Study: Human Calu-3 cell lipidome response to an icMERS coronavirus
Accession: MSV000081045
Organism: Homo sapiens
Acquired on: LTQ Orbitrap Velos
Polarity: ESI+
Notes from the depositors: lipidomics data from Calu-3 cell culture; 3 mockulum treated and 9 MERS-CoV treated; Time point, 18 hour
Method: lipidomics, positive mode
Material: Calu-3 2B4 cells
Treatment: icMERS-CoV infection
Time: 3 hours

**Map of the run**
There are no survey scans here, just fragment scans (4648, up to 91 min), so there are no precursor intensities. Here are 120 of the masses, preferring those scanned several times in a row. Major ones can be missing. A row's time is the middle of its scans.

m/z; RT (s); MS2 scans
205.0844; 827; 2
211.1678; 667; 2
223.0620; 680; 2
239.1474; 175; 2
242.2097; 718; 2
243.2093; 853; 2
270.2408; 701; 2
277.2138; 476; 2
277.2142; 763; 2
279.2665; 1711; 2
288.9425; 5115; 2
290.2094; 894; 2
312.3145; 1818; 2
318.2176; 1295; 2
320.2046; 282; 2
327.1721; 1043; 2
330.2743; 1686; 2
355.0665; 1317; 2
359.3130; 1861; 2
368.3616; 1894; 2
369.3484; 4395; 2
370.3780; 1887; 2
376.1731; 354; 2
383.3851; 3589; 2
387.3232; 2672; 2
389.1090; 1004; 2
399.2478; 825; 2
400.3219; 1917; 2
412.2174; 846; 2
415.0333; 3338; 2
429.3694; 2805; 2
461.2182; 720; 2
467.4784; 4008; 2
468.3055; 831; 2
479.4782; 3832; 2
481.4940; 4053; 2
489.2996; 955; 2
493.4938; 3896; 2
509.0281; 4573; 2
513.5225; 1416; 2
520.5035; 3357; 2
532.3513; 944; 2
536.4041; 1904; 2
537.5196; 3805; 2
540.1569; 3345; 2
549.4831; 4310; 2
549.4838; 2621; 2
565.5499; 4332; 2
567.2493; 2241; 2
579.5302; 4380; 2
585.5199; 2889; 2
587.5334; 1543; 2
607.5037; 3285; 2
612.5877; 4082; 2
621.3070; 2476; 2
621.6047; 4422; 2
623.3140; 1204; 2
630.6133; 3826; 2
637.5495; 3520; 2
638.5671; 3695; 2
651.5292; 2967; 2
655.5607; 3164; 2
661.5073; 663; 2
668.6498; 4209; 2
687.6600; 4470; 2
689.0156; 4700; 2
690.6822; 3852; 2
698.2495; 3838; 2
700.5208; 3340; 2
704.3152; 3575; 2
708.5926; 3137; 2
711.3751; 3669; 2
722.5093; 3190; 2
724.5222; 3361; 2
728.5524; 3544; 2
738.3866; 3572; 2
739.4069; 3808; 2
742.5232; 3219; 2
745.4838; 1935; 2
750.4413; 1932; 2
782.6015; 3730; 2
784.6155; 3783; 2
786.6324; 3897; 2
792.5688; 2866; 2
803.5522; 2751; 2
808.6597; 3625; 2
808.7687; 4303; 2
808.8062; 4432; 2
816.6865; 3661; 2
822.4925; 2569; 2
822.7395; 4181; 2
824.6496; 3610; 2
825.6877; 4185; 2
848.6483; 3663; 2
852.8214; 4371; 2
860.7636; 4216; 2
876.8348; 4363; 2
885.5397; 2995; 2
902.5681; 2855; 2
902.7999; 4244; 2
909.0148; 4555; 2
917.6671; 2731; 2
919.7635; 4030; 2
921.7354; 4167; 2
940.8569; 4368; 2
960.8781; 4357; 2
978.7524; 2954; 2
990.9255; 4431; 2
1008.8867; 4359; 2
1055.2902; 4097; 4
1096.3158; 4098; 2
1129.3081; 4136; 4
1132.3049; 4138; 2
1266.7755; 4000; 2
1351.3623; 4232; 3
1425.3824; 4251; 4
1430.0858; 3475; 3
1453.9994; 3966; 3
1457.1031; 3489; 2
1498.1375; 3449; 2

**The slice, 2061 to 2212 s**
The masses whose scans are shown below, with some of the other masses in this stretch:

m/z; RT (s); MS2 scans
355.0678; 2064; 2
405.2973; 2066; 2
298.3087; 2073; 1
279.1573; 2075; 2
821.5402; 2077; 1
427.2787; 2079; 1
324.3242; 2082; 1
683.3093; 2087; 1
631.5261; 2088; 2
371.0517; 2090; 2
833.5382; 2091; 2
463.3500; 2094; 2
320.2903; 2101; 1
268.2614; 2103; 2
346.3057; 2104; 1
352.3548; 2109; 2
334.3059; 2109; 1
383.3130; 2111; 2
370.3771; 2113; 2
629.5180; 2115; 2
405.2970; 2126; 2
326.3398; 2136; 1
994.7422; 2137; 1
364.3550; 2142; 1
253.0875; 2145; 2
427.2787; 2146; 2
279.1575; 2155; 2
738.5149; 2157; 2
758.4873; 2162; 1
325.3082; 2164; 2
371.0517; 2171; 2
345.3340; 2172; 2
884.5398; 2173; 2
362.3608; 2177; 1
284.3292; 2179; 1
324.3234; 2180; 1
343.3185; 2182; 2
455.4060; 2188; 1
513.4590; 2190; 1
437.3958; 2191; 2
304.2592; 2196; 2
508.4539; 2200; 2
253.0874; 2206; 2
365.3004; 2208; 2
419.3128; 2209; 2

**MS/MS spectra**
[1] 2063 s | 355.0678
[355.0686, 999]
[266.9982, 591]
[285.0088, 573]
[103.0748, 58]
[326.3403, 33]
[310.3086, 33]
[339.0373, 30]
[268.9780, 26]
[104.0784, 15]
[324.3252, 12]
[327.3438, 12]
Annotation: Likely siloxane background ion.

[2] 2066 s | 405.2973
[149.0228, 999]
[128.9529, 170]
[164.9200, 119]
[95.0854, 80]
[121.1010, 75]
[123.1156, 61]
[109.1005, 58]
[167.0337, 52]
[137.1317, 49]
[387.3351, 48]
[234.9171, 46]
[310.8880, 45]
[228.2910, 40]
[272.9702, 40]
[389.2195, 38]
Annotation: Ion formula probably C25H41O4+.
Peak formulas, by exact mass: 95.0854 C7H11+; 109.1005 C8H13+; 121.1010 C9H13+; 123.1156 C9H15+; 137.1317 C10H17+; 149.0228 C8H5O3+; 167.0337 C8H7O4+

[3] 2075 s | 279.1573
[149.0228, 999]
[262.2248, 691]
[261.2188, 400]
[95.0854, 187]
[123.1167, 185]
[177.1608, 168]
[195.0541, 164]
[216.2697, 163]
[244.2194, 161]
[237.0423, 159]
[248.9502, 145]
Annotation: The ion is C16H23O4+. A better scan would help confirm this.

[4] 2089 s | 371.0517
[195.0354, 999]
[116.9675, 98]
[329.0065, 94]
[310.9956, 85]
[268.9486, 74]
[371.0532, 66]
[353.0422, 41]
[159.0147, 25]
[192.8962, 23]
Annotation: Likely metal adduct ion.

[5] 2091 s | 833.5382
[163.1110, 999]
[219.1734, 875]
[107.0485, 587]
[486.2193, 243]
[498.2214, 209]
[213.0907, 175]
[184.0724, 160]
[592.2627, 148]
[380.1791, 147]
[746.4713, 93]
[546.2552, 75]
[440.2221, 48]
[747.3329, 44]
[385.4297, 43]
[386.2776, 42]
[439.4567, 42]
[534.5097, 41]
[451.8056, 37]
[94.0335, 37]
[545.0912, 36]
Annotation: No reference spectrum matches. Formula: undetermined. Small ions: 163.1110 C11H15O+, 107.0485 C7H7O+.

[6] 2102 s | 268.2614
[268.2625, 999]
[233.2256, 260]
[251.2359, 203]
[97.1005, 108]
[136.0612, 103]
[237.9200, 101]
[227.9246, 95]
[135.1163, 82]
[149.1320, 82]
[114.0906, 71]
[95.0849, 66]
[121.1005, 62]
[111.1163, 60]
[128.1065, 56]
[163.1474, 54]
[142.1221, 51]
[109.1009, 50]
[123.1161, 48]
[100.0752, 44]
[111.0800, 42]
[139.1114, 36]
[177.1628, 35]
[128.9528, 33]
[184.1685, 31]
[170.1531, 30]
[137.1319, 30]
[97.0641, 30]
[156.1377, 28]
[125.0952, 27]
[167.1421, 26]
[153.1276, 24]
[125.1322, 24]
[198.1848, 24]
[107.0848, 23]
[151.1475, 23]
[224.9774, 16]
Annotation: Probably FA 17:1 amide, C17H33NO, as [M+H]+.
Peak formulas, by exact mass: 95.0849 C7H11+; 97.0641 C6H9O+; 97.1005 C7H13+; 100.0752 C5H10NO+; 107.0848 C8H11+; 109.1009 C8H13+; 111.0800 C7H11O+; 111.1163 C8H15+; 114.0906 C6H12NO+; 121.1005 C9H13+; 123.1161 C9H15+; 125.0952 C8H13O+; 125.1322 C9H17+; 128.1065 C7H14NO+; 135.1163 C10H15+; 137.1319 C10H17+; 139.1114 C9H15O+; 142.1221 C8H16NO+; 151.1475 C11H19+; 153.1276 C10H17O+; 156.1377 C9H18NO+; 167.1421 C11H19O+; 170.1531 C10H20NO+ (loss of C7H14); 184.1685 C11H22NO+ (loss of C6H12); 198.1848 C12H24NO+ (loss of C5H10); 233.2256 C17H29+ (loss of H2O + NH3); 251.2359 C17H31O+ (loss of NH3); 268.2625 C17H34NO+ precursor

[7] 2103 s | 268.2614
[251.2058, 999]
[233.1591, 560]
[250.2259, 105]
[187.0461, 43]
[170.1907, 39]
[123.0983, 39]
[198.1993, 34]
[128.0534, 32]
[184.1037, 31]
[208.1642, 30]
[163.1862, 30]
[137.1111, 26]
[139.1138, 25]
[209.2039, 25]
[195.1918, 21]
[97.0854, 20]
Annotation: The ion is C17H34NO+. A better scan would help confirm this. Much of the strong signal is not assigned to this ion.

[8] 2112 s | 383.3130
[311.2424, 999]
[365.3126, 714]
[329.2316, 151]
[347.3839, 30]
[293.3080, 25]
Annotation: The ion is C23H43O4+. A better scan would help confirm this. Much of the strong signal is not assigned to this ion.

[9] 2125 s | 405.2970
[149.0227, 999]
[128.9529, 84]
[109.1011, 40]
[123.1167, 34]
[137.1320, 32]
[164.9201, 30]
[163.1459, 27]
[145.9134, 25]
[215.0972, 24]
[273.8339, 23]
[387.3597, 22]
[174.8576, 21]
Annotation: Ion formula probably C25H41O4+. Class: Benzene and substituted derivatives.
Peak formulas, by exact mass: 149.0227 C8H5O3+

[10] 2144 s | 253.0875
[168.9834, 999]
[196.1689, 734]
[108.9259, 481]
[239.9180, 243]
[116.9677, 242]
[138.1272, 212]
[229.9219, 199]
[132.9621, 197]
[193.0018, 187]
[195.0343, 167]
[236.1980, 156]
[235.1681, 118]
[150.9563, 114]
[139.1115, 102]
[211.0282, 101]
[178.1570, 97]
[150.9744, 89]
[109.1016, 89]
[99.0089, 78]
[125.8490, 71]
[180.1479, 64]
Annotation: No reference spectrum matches. Formula: undetermined. Small ions: 139.1115 C9H15O+.

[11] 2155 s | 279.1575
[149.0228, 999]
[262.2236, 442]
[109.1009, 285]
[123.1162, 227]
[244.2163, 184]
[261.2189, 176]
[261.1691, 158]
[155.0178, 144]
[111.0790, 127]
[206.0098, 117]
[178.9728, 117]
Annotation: Likely formula C16H22O4 ([M+H]+, ion C16H23O4+). Class: Benzene and substituted derivatives.
Possible structures for C16H22O4 [M+H]+ (probability): Dibutyl phthalate, CCCCOC(=O)c1ccccc1C(=O)OCCCC 0.30; something else 0.70
Peak formulas, by exact mass: 109.1009 C8H13+; 123.1162 C9H15+; 149.0228 C8H5O3+

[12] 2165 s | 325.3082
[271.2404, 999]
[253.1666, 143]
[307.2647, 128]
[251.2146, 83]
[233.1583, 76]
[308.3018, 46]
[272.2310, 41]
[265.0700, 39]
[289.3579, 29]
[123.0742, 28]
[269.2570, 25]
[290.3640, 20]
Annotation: The ion is C21H41O2+. A better scan would help confirm this. Much of the strong signal is not assigned to this ion.

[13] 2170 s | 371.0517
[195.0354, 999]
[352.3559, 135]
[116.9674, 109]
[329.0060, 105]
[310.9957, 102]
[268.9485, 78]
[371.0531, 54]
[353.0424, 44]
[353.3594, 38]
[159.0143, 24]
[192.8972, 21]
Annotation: Likely metal adduct ion.

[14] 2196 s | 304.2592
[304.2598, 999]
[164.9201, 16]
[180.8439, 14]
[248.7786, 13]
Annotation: The ion is C18H35NNaO+. Another ion of the same compound would help confirm this.

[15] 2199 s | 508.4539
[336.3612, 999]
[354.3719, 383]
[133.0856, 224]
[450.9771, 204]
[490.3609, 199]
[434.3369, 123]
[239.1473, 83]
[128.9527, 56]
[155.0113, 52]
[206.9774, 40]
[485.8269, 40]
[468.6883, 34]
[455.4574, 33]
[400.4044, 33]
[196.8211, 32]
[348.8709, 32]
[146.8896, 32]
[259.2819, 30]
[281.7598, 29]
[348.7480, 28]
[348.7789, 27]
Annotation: The ion is C28H62NO6+. A better scan would help confirm this.

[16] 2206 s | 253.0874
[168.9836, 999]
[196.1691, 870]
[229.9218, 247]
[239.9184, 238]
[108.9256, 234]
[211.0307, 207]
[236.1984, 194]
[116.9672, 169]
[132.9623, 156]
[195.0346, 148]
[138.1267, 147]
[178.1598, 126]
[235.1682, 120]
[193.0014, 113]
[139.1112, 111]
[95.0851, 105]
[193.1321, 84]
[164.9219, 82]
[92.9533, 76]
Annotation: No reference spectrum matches. Formula: undetermined. Small ions: 139.1112 C9H15O+, 95.0851 C7H11+.

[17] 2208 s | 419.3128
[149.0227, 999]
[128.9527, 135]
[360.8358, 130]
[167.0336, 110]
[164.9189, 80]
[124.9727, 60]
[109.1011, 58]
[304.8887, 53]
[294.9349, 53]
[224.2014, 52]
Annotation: Likely formula C26H42O4 ([M+H]+, ion C26H43O4+). Class: Benzene and substituted derivatives. A better scan would help confirm this.
Peak formulas, by exact mass: 109.1011 C8H13+; 149.0227 C8H5O3+; 167.0336 C8H7O4+

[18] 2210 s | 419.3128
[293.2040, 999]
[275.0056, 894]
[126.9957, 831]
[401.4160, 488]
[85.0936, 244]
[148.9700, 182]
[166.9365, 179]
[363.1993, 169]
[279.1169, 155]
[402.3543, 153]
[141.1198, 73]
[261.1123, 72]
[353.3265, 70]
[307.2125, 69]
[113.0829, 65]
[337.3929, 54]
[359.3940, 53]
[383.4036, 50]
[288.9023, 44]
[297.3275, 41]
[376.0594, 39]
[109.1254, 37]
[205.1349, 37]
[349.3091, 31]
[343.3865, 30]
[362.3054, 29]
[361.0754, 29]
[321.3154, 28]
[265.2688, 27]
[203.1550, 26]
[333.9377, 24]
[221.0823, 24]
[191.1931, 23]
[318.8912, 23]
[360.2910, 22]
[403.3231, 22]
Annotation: Ion formula probably C26H43O4+. A better scan would help confirm this. Much of the strong signal is not assigned to this ion.

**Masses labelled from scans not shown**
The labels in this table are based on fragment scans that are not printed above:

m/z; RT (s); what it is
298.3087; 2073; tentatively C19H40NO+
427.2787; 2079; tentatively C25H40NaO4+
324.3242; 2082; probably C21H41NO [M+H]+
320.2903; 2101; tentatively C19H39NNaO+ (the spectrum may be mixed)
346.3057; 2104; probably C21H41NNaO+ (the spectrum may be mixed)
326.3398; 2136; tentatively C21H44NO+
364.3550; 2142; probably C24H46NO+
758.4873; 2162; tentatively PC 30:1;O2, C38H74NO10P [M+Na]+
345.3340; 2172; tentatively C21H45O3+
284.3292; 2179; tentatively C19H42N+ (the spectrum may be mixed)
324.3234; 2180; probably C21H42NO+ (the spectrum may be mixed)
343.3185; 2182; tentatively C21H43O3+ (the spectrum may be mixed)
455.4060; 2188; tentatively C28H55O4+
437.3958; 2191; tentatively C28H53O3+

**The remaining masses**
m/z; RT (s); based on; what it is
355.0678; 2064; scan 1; probably a siloxane background ion
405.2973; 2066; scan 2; tentatively C25H41O4+
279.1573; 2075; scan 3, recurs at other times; probably C16H23O4+ (perhaps background, or a peak's tail)
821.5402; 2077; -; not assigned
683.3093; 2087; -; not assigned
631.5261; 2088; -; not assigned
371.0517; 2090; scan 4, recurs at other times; probably a metal adduct ion (perhaps background, or a peak's tail)
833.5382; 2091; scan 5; not assigned
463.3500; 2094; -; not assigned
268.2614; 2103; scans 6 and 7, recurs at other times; likely FA 17:1 amide, C17H33NO [M+H]+, usually a lab contaminant (perhaps background, or a peak's tail)
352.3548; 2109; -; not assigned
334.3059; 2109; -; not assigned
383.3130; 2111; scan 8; probably C23H43O4+ (the spectrum may be mixed)
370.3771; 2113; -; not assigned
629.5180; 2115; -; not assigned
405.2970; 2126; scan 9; tentatively C25H41O4+
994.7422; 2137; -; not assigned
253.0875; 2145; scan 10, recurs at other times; not assigned (perhaps background, or a peak's tail)
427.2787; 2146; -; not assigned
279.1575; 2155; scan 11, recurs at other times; probably C16H22O4 [M+H]+ (perhaps background, or a peak's tail)
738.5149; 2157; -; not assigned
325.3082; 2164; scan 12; probably C21H41O2+ (the spectrum may be mixed)
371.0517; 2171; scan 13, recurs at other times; probably a metal adduct ion (perhaps background, or a peak's tail)
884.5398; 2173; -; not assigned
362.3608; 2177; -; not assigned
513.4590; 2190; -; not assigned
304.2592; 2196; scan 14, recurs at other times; probably C18H35NNaO+ (perhaps background, or a peak's tail)
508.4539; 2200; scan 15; probably C28H62NO6+
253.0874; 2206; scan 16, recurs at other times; not assigned (perhaps background, or a peak's tail)
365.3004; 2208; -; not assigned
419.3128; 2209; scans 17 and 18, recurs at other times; probably C26H42O4 [M+H]+ (perhaps background, or a peak's tail)